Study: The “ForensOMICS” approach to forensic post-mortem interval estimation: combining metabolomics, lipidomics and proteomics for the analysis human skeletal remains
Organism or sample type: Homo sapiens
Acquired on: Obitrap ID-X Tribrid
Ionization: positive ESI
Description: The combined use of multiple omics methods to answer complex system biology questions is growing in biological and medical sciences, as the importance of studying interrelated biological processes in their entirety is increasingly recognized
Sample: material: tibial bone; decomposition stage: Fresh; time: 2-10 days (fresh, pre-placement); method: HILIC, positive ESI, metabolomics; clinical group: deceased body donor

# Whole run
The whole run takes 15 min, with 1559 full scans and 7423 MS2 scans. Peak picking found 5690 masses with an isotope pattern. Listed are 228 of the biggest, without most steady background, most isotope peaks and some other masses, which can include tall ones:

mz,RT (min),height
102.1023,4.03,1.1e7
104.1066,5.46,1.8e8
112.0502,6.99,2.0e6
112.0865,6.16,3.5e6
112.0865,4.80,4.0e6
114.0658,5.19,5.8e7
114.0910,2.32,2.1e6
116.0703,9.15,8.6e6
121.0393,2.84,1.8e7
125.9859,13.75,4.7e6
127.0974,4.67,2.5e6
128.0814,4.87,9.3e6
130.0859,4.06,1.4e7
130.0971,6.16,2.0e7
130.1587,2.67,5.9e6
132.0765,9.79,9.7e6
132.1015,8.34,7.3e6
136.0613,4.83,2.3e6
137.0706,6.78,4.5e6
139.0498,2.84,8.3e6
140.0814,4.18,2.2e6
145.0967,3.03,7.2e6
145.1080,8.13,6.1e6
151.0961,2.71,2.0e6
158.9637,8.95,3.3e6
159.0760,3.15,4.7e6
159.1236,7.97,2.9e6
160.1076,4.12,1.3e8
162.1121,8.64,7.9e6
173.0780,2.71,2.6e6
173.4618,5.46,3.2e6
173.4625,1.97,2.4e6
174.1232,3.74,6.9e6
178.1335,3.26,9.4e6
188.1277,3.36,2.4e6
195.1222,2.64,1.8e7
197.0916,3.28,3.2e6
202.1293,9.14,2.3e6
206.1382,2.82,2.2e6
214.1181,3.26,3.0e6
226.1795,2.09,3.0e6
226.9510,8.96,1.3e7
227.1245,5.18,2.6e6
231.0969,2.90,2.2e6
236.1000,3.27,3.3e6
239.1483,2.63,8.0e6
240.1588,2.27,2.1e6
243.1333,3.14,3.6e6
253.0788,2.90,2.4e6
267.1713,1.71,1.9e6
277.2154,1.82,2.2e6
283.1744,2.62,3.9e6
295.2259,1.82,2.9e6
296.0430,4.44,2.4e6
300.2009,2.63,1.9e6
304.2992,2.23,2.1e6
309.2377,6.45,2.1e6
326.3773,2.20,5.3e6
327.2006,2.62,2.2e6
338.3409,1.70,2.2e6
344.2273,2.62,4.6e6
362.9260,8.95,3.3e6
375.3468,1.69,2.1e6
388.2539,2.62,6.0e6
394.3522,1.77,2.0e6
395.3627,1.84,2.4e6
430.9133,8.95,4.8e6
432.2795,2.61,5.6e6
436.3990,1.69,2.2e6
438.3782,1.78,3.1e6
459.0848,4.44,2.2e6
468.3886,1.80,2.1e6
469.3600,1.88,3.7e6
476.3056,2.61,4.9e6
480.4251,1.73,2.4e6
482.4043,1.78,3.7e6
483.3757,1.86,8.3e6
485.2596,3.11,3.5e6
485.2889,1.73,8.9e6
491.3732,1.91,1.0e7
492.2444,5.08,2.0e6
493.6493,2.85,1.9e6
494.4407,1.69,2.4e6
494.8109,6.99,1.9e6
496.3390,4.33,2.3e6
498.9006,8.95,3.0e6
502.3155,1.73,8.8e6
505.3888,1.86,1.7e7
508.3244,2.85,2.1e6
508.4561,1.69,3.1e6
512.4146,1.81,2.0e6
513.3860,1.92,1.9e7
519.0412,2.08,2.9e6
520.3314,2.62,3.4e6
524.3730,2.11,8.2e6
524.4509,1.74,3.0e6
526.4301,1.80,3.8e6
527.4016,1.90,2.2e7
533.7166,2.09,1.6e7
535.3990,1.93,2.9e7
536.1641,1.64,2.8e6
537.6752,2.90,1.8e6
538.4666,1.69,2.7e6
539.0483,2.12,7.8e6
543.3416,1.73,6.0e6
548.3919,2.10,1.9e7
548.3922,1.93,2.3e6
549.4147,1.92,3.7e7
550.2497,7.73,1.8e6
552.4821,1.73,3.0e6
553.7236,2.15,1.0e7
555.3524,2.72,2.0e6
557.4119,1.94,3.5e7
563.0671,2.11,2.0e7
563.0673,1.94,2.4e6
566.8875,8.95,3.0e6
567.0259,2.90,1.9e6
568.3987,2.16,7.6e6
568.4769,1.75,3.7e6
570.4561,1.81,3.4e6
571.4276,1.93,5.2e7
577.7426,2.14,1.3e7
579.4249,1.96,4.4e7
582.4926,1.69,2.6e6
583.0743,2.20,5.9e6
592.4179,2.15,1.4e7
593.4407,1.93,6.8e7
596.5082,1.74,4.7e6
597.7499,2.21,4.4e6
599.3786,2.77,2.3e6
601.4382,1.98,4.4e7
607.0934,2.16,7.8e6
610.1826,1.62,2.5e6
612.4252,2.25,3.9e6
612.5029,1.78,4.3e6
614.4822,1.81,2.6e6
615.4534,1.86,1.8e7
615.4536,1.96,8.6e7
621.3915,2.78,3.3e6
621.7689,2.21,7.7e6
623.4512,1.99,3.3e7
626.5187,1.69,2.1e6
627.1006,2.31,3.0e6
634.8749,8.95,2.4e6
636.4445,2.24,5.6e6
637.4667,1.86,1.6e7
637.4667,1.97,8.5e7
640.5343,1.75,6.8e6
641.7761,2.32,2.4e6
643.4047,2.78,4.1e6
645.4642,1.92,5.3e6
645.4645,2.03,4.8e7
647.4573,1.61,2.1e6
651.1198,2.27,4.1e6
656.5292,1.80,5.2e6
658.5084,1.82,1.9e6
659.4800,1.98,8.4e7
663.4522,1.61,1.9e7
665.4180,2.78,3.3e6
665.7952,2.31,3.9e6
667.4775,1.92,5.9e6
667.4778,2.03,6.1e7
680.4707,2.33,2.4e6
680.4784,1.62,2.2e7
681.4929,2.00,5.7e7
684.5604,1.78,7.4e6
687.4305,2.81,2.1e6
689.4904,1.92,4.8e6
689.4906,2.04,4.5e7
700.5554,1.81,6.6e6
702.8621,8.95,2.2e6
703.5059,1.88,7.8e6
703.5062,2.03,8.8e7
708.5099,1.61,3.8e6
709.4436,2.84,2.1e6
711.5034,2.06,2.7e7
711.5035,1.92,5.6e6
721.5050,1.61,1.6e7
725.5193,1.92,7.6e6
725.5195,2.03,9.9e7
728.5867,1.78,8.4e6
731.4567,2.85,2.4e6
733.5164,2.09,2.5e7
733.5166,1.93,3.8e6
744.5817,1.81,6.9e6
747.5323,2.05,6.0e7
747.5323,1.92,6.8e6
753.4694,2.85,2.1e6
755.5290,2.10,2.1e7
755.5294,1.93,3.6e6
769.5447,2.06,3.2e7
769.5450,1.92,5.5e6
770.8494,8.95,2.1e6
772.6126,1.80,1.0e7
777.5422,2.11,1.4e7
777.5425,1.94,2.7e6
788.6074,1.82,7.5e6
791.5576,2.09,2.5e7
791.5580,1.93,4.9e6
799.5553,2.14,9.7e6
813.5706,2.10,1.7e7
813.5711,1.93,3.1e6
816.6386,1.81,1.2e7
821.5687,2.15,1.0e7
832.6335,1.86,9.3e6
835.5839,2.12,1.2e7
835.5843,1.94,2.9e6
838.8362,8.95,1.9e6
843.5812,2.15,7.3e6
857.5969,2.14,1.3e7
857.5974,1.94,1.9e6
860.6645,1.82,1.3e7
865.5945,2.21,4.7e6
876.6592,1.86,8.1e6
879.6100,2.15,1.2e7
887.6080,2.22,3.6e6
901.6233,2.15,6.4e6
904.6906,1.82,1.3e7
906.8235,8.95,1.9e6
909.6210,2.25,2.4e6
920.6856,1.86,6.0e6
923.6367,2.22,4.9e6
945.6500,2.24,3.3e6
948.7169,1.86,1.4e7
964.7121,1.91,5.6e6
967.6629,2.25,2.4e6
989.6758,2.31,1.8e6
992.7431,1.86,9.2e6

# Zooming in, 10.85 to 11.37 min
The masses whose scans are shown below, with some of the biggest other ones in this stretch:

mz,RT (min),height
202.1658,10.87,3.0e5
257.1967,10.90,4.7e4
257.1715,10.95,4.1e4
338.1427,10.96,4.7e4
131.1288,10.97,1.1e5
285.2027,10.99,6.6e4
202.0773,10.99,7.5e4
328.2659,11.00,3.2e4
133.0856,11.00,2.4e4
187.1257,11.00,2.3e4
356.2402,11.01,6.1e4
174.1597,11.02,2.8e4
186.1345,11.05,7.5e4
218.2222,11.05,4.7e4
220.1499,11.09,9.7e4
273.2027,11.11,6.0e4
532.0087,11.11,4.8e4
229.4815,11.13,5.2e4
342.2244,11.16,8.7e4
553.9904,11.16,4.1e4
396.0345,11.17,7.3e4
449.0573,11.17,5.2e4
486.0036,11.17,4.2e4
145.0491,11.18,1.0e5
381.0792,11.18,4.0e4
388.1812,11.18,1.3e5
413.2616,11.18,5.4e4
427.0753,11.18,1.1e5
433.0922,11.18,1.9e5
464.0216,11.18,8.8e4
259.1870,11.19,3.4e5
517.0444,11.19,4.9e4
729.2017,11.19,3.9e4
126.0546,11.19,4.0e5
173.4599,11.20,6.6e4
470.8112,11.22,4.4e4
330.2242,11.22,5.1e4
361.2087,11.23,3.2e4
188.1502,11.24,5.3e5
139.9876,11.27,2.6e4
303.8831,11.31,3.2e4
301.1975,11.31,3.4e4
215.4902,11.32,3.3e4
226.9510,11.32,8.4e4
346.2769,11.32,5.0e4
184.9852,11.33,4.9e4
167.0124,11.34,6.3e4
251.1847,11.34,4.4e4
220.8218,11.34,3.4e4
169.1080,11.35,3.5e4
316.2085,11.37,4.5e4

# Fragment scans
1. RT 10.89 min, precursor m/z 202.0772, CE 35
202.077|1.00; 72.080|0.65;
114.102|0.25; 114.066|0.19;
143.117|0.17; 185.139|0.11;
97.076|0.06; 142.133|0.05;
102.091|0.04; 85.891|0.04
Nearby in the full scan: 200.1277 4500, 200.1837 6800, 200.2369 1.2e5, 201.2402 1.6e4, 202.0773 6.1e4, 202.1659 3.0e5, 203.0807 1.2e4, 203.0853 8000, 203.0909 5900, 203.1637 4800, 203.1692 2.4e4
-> Unassigned. The spectrum may be mixed.

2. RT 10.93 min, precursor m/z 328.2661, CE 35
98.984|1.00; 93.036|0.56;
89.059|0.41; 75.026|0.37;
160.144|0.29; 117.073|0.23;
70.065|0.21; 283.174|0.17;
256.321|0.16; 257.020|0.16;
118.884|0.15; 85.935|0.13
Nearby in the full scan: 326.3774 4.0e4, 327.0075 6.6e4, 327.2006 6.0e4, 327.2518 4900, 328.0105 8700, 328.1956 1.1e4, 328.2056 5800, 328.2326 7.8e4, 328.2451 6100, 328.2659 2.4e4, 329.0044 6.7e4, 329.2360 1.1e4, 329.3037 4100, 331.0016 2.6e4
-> No confident match or formula. The spectrum may be mixed.

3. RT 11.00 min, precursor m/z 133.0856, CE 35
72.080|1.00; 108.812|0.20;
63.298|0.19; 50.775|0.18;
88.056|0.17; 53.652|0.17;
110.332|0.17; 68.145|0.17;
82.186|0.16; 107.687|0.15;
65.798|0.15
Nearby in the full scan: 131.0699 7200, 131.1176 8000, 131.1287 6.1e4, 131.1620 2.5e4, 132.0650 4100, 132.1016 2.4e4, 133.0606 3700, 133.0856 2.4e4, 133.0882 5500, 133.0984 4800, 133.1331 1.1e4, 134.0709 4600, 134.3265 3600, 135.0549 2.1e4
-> Ion formula C6H13O3+; adduct and structure open. A better scan would help confirm this. Much of the strong signal is not assigned to this ion. The spectrum may be mixed.

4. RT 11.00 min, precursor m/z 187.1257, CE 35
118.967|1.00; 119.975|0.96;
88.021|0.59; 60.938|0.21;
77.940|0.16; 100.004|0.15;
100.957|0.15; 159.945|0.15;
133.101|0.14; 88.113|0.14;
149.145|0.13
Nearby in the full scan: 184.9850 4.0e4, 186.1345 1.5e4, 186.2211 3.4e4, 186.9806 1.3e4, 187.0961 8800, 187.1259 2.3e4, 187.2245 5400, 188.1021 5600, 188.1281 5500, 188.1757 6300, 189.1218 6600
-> Ion formula C9H19N2S+; adduct and structure open. A better scan would help confirm this. Much of the strong signal is not assigned to this ion. The spectrum may be mixed.

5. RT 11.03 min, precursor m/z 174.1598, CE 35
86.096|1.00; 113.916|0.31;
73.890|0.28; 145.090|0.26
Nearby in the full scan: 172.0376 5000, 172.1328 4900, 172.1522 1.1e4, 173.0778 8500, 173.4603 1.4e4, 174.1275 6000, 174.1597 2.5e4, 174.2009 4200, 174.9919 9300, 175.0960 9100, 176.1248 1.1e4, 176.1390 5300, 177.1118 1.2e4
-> Ion C8H20N3O+, likely [M+H]+ of C8H19N3O; structure open. Estimated probability 0.78.
Fragment ions:
  86.096: C5H12N+ (loss of C3H8N2O)

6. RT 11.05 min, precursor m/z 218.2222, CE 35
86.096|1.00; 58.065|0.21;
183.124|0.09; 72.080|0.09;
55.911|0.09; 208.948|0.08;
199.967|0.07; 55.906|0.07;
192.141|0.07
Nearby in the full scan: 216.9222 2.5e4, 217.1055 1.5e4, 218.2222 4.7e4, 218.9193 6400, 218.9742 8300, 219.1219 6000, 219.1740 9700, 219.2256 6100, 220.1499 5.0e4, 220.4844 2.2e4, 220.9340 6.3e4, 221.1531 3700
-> Ion formula probably C11H28N3O+. Estimated probability 0.51.
Ranked candidates for C11H27N3O [M+H]+:
  3-[3-[3-(ethylamino)propylamino]propylamino]propan-1-ol, CCNCCCNCCCNCCCO: 0.12
  not listed: 0.88
Fragment ions:
  58.065: C3H8N+
  72.080: C4H10N+
  86.096: C5H12N+

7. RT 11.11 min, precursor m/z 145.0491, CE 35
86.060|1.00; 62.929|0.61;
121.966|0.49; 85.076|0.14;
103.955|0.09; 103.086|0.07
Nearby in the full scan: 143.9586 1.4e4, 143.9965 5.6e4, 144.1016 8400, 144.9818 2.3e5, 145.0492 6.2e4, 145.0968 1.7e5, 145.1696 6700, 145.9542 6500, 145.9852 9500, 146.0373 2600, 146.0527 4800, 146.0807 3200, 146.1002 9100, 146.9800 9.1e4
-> Ion formula C6H9O4+; adduct and structure open. This ion alone may not settle the call. Much of the strong signal is not assigned to this ion. The spectrum may be mixed.

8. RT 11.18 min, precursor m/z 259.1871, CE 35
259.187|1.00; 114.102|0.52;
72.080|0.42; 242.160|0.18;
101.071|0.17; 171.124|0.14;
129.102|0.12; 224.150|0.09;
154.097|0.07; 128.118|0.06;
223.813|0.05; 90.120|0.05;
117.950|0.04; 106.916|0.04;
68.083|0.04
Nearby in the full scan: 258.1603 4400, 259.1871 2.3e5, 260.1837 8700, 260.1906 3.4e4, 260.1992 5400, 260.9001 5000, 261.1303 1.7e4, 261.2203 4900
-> Ion C10H23N6O2+, likely [M+H]+ of C10H22N6O2; structure open. Estimated probability 0.98. Likely class: Carboxylic acids and derivatives.
Ranked candidates for C10H22N6O2 [M+H]+:
  CC(N)C(=O)NCC(=O)NCCCCN=C(N)N (in silico): 0.19
  not listed: 0.81
Fragment ions:
  72.080: C4H10N+
  101.071: C4H9N2O+
  114.102: C5H12N3+
  128.118: C6H14N3+
  129.102: C6H13N2O+
  154.097: C7H12N3O+
  171.124: C7H15N4O+ (loss of C3H8N2O)
  224.150: C10H18N5O+ (loss of H2O + NH3)
  242.160: C10H20N5O2+ (loss of NH3)
  259.187: precursor

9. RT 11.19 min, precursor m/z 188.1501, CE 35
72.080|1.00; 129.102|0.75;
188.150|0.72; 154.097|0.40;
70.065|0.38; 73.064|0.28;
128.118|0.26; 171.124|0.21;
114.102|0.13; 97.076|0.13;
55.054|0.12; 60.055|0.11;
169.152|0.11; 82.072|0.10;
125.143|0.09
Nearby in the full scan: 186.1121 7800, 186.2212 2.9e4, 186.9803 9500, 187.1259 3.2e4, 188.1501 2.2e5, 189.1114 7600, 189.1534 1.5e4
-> Ion C7H18N5O+, likely [M+H]+ of C7H17N5O; structure open. Estimated probability 0.95. Likely class: Carboxylic acids and derivatives.
Ranked candidates for C7H17N5O [M+H]+:
  N=C(N)NCCCCNC(=O)CN (in silico): 0.12
  N=C(N)NCC(=O)NCCCCN (in silico): 0.10
  not listed: 0.78
Fragment ions:
  55.054: C4H7+
  70.065: C4H8N+
  72.080: C4H10N+
  73.064: C4H9O+
  97.076: C5H9N2+ (loss of C2H9N3O)
  114.102: C5H12N3+ (loss of C2H6N2O)
  128.118: C6H14N3+ (loss of CH4N2O)
  129.102: C6H13N2O+ (loss of CH5N3)
  171.124: C7H15N4O+ (loss of NH3)
  188.150: precursor

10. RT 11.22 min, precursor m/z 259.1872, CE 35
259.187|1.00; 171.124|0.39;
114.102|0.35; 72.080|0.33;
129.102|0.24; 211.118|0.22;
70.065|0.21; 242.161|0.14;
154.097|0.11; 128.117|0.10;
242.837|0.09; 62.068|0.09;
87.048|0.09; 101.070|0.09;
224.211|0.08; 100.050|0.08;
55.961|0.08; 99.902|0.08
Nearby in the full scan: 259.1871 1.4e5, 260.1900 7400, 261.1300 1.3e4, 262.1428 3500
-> Ion C10H23N6O2+, likely [M+H]+ of C10H22N6O2; structure open. Estimated probability 0.94. Likely class: Carboxylic acids and derivatives.
Ranked candidates for C10H22N6O2 [M+H]+:
  CC(N)C(=O)NCC(=O)NCCCCN=C(N)N (in silico): 0.19
  not listed: 0.81
Fragment ions:
  70.065: C4H8N+
  72.080: C4H10N+
  100.050: C3H6N3O+
  101.070: C4H9N2O+
  114.102: C5H12N3+
  128.117: C6H14N3+
  129.102: C6H13N2O+
  154.097: C7H12N3O+
  171.124: C7H15N4O+ (loss of C3H8N2O)
  242.161: C10H20N5O2+ (loss of NH3)
  259.187: precursor

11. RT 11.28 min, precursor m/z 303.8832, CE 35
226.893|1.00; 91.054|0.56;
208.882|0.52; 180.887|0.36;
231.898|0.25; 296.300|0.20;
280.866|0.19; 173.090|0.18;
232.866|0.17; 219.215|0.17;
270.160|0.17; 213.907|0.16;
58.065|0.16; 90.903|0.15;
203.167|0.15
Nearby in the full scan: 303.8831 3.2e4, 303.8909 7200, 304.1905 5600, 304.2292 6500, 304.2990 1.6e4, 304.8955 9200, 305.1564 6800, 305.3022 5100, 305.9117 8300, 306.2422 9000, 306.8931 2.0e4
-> Reads as inorganic or metal-containing ion. Estimated probability 0.80. The spectrum may be mixed.

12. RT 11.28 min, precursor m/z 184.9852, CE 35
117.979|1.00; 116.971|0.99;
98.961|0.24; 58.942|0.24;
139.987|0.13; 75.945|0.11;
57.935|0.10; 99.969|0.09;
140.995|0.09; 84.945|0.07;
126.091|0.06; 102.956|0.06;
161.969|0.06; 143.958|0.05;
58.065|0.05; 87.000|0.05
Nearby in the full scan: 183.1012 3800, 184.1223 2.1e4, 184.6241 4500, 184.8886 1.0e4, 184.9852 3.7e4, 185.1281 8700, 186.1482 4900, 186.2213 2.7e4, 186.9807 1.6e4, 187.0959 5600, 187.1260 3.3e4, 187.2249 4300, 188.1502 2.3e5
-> Reads as inorganic or metal-containing ion. Estimated probability 0.80.

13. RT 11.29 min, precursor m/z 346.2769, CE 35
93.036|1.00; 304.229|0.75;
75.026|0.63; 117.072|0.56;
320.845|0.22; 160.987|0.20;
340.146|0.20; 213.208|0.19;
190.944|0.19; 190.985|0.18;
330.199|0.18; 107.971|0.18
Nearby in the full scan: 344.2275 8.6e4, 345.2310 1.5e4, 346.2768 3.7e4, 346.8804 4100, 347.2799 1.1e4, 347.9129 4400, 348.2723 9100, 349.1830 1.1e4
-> Precursor loses C3H6 to 304.229. Candidate ion formulas, none certain: C19H40NO2S+ 0.15.

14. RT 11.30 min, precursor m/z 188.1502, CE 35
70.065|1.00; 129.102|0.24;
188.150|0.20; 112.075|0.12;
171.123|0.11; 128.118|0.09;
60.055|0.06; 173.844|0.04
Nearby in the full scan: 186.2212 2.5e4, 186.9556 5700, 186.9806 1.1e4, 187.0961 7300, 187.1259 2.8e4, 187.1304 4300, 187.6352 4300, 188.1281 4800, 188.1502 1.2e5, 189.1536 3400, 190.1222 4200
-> [M+H]+ of C7H17N5O; best candidate, uncertain: 2-amino-5-(diaminomethylideneamino)-N-methylpentanamide, CNC(=O)C(N)CCCN=C(N)N. Estimated probability 0.63.
Ranked candidates for C7H17N5O [M+H]+:
  2-amino-5-(diaminomethylideneamino)-N-methylpentanamide, CNC(=O)C(N)CCCN=C(N)N: 0.63
  not listed: 0.37
Fragment ions:
  70.065: C4H8N+
  128.118: C6H14N3+ (loss of CH4N2O)
  129.102: C6H13N2O+ (loss of CH5N3)
  171.123: C7H15N4O+ (loss of NH3)
  188.150: precursor

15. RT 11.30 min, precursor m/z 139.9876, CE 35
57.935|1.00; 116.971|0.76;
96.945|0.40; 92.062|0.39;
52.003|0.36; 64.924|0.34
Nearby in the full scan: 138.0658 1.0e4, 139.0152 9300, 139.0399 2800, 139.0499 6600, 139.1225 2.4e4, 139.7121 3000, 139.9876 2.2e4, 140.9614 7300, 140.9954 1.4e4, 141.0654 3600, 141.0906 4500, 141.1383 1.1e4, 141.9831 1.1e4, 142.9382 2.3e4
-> Reads as inorganic or metal-containing ion. Estimated probability 0.65.

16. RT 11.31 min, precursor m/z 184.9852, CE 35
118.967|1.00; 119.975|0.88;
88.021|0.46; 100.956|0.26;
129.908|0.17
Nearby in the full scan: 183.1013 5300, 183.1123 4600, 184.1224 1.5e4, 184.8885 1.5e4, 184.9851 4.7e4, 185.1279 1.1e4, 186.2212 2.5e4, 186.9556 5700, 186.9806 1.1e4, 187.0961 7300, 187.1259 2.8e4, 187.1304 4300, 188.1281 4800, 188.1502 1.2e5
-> Reads as inorganic or metal-containing ion. Estimated probability 0.80.

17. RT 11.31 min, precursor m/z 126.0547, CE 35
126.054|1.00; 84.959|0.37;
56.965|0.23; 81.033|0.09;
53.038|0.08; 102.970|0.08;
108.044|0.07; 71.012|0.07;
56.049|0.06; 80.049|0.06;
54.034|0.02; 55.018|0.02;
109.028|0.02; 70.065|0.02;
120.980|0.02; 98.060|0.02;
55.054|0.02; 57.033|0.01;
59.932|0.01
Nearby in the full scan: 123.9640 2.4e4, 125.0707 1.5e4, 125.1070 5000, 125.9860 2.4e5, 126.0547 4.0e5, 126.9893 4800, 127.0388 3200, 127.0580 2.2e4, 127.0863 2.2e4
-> Ion C6H8NO2+, likely [M+H]+ of C6H7NO2; structure open.

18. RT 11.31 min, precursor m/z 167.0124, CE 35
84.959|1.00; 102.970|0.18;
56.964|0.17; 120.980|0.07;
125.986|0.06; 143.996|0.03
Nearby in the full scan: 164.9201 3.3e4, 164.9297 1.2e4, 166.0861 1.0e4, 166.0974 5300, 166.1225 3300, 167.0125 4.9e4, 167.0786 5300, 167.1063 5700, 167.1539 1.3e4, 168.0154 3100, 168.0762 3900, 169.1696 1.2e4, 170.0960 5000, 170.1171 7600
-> Reads as inorganic or metal-containing ion. Estimated probability 0.80.

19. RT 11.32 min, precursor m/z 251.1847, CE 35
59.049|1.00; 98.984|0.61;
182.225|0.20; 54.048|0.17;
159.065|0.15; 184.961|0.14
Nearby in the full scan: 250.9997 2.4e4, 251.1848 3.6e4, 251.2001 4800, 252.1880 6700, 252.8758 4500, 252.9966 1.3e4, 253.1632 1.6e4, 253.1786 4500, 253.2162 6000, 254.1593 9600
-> Ion formula probably C12H27O5+. A better scan would help confirm this. Much of the strong signal is not assigned to this ion.

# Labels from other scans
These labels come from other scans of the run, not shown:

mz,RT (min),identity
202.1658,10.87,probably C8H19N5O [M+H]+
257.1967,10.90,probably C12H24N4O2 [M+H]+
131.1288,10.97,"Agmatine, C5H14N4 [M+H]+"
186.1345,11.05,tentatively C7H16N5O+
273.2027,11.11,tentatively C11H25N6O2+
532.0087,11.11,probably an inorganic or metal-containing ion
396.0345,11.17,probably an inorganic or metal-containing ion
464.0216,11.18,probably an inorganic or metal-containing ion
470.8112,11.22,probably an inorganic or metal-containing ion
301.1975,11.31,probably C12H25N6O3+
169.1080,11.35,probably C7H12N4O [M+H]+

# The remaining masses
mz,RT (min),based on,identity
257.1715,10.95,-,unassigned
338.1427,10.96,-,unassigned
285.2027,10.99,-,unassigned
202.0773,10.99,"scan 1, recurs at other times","unassigned (perhaps background, or a peak's tail)"
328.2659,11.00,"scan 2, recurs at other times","unassigned (perhaps background, or a peak's tail)"
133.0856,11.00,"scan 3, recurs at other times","probably C6H13O3+ (the spectrum may be mixed) (perhaps background, or a peak's tail)"
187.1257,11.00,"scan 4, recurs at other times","probably C9H19N2S+ (the spectrum may be mixed) (perhaps background, or a peak's tail)"
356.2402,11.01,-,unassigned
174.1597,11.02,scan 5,probably C8H19N3O [M+H]+
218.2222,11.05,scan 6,tentatively C11H28N3O+
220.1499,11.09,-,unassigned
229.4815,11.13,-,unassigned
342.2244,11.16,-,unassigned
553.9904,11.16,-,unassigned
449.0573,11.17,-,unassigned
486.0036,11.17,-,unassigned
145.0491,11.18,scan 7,probably C6H9O4+ (the spectrum may be mixed)
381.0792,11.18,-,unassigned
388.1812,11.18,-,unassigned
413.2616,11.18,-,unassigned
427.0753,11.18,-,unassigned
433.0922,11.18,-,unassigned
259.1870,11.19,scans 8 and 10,probably C10H22N6O2 [M+H]+
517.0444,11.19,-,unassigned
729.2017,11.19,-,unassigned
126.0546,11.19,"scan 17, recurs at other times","probably C6H7NO2 [M+H]+ (perhaps background, or a peak's tail)"
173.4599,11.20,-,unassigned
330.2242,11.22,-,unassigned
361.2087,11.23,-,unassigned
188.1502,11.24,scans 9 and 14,"tentatively 2-amino-5-(diaminomethylideneamino)-N-methylpentanamide, C7H17N5O [M+H]+"
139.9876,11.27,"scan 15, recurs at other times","probably an inorganic or metal-containing ion (perhaps background, or a peak's tail)"
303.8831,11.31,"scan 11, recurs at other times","probably an inorganic or metal-containing ion (perhaps background, or a peak's tail)"
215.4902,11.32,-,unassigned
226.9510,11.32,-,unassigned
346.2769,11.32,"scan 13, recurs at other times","unassigned (perhaps background, or a peak's tail)"
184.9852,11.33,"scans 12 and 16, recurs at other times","probably an inorganic or metal-containing ion (perhaps background, or a peak's tail)"
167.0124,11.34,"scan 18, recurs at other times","probably an inorganic or metal-containing ion (perhaps background, or a peak's tail)"
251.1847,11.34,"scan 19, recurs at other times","tentatively C12H27O5+ (the spectrum may be mixed) (perhaps background, or a peak's tail)"
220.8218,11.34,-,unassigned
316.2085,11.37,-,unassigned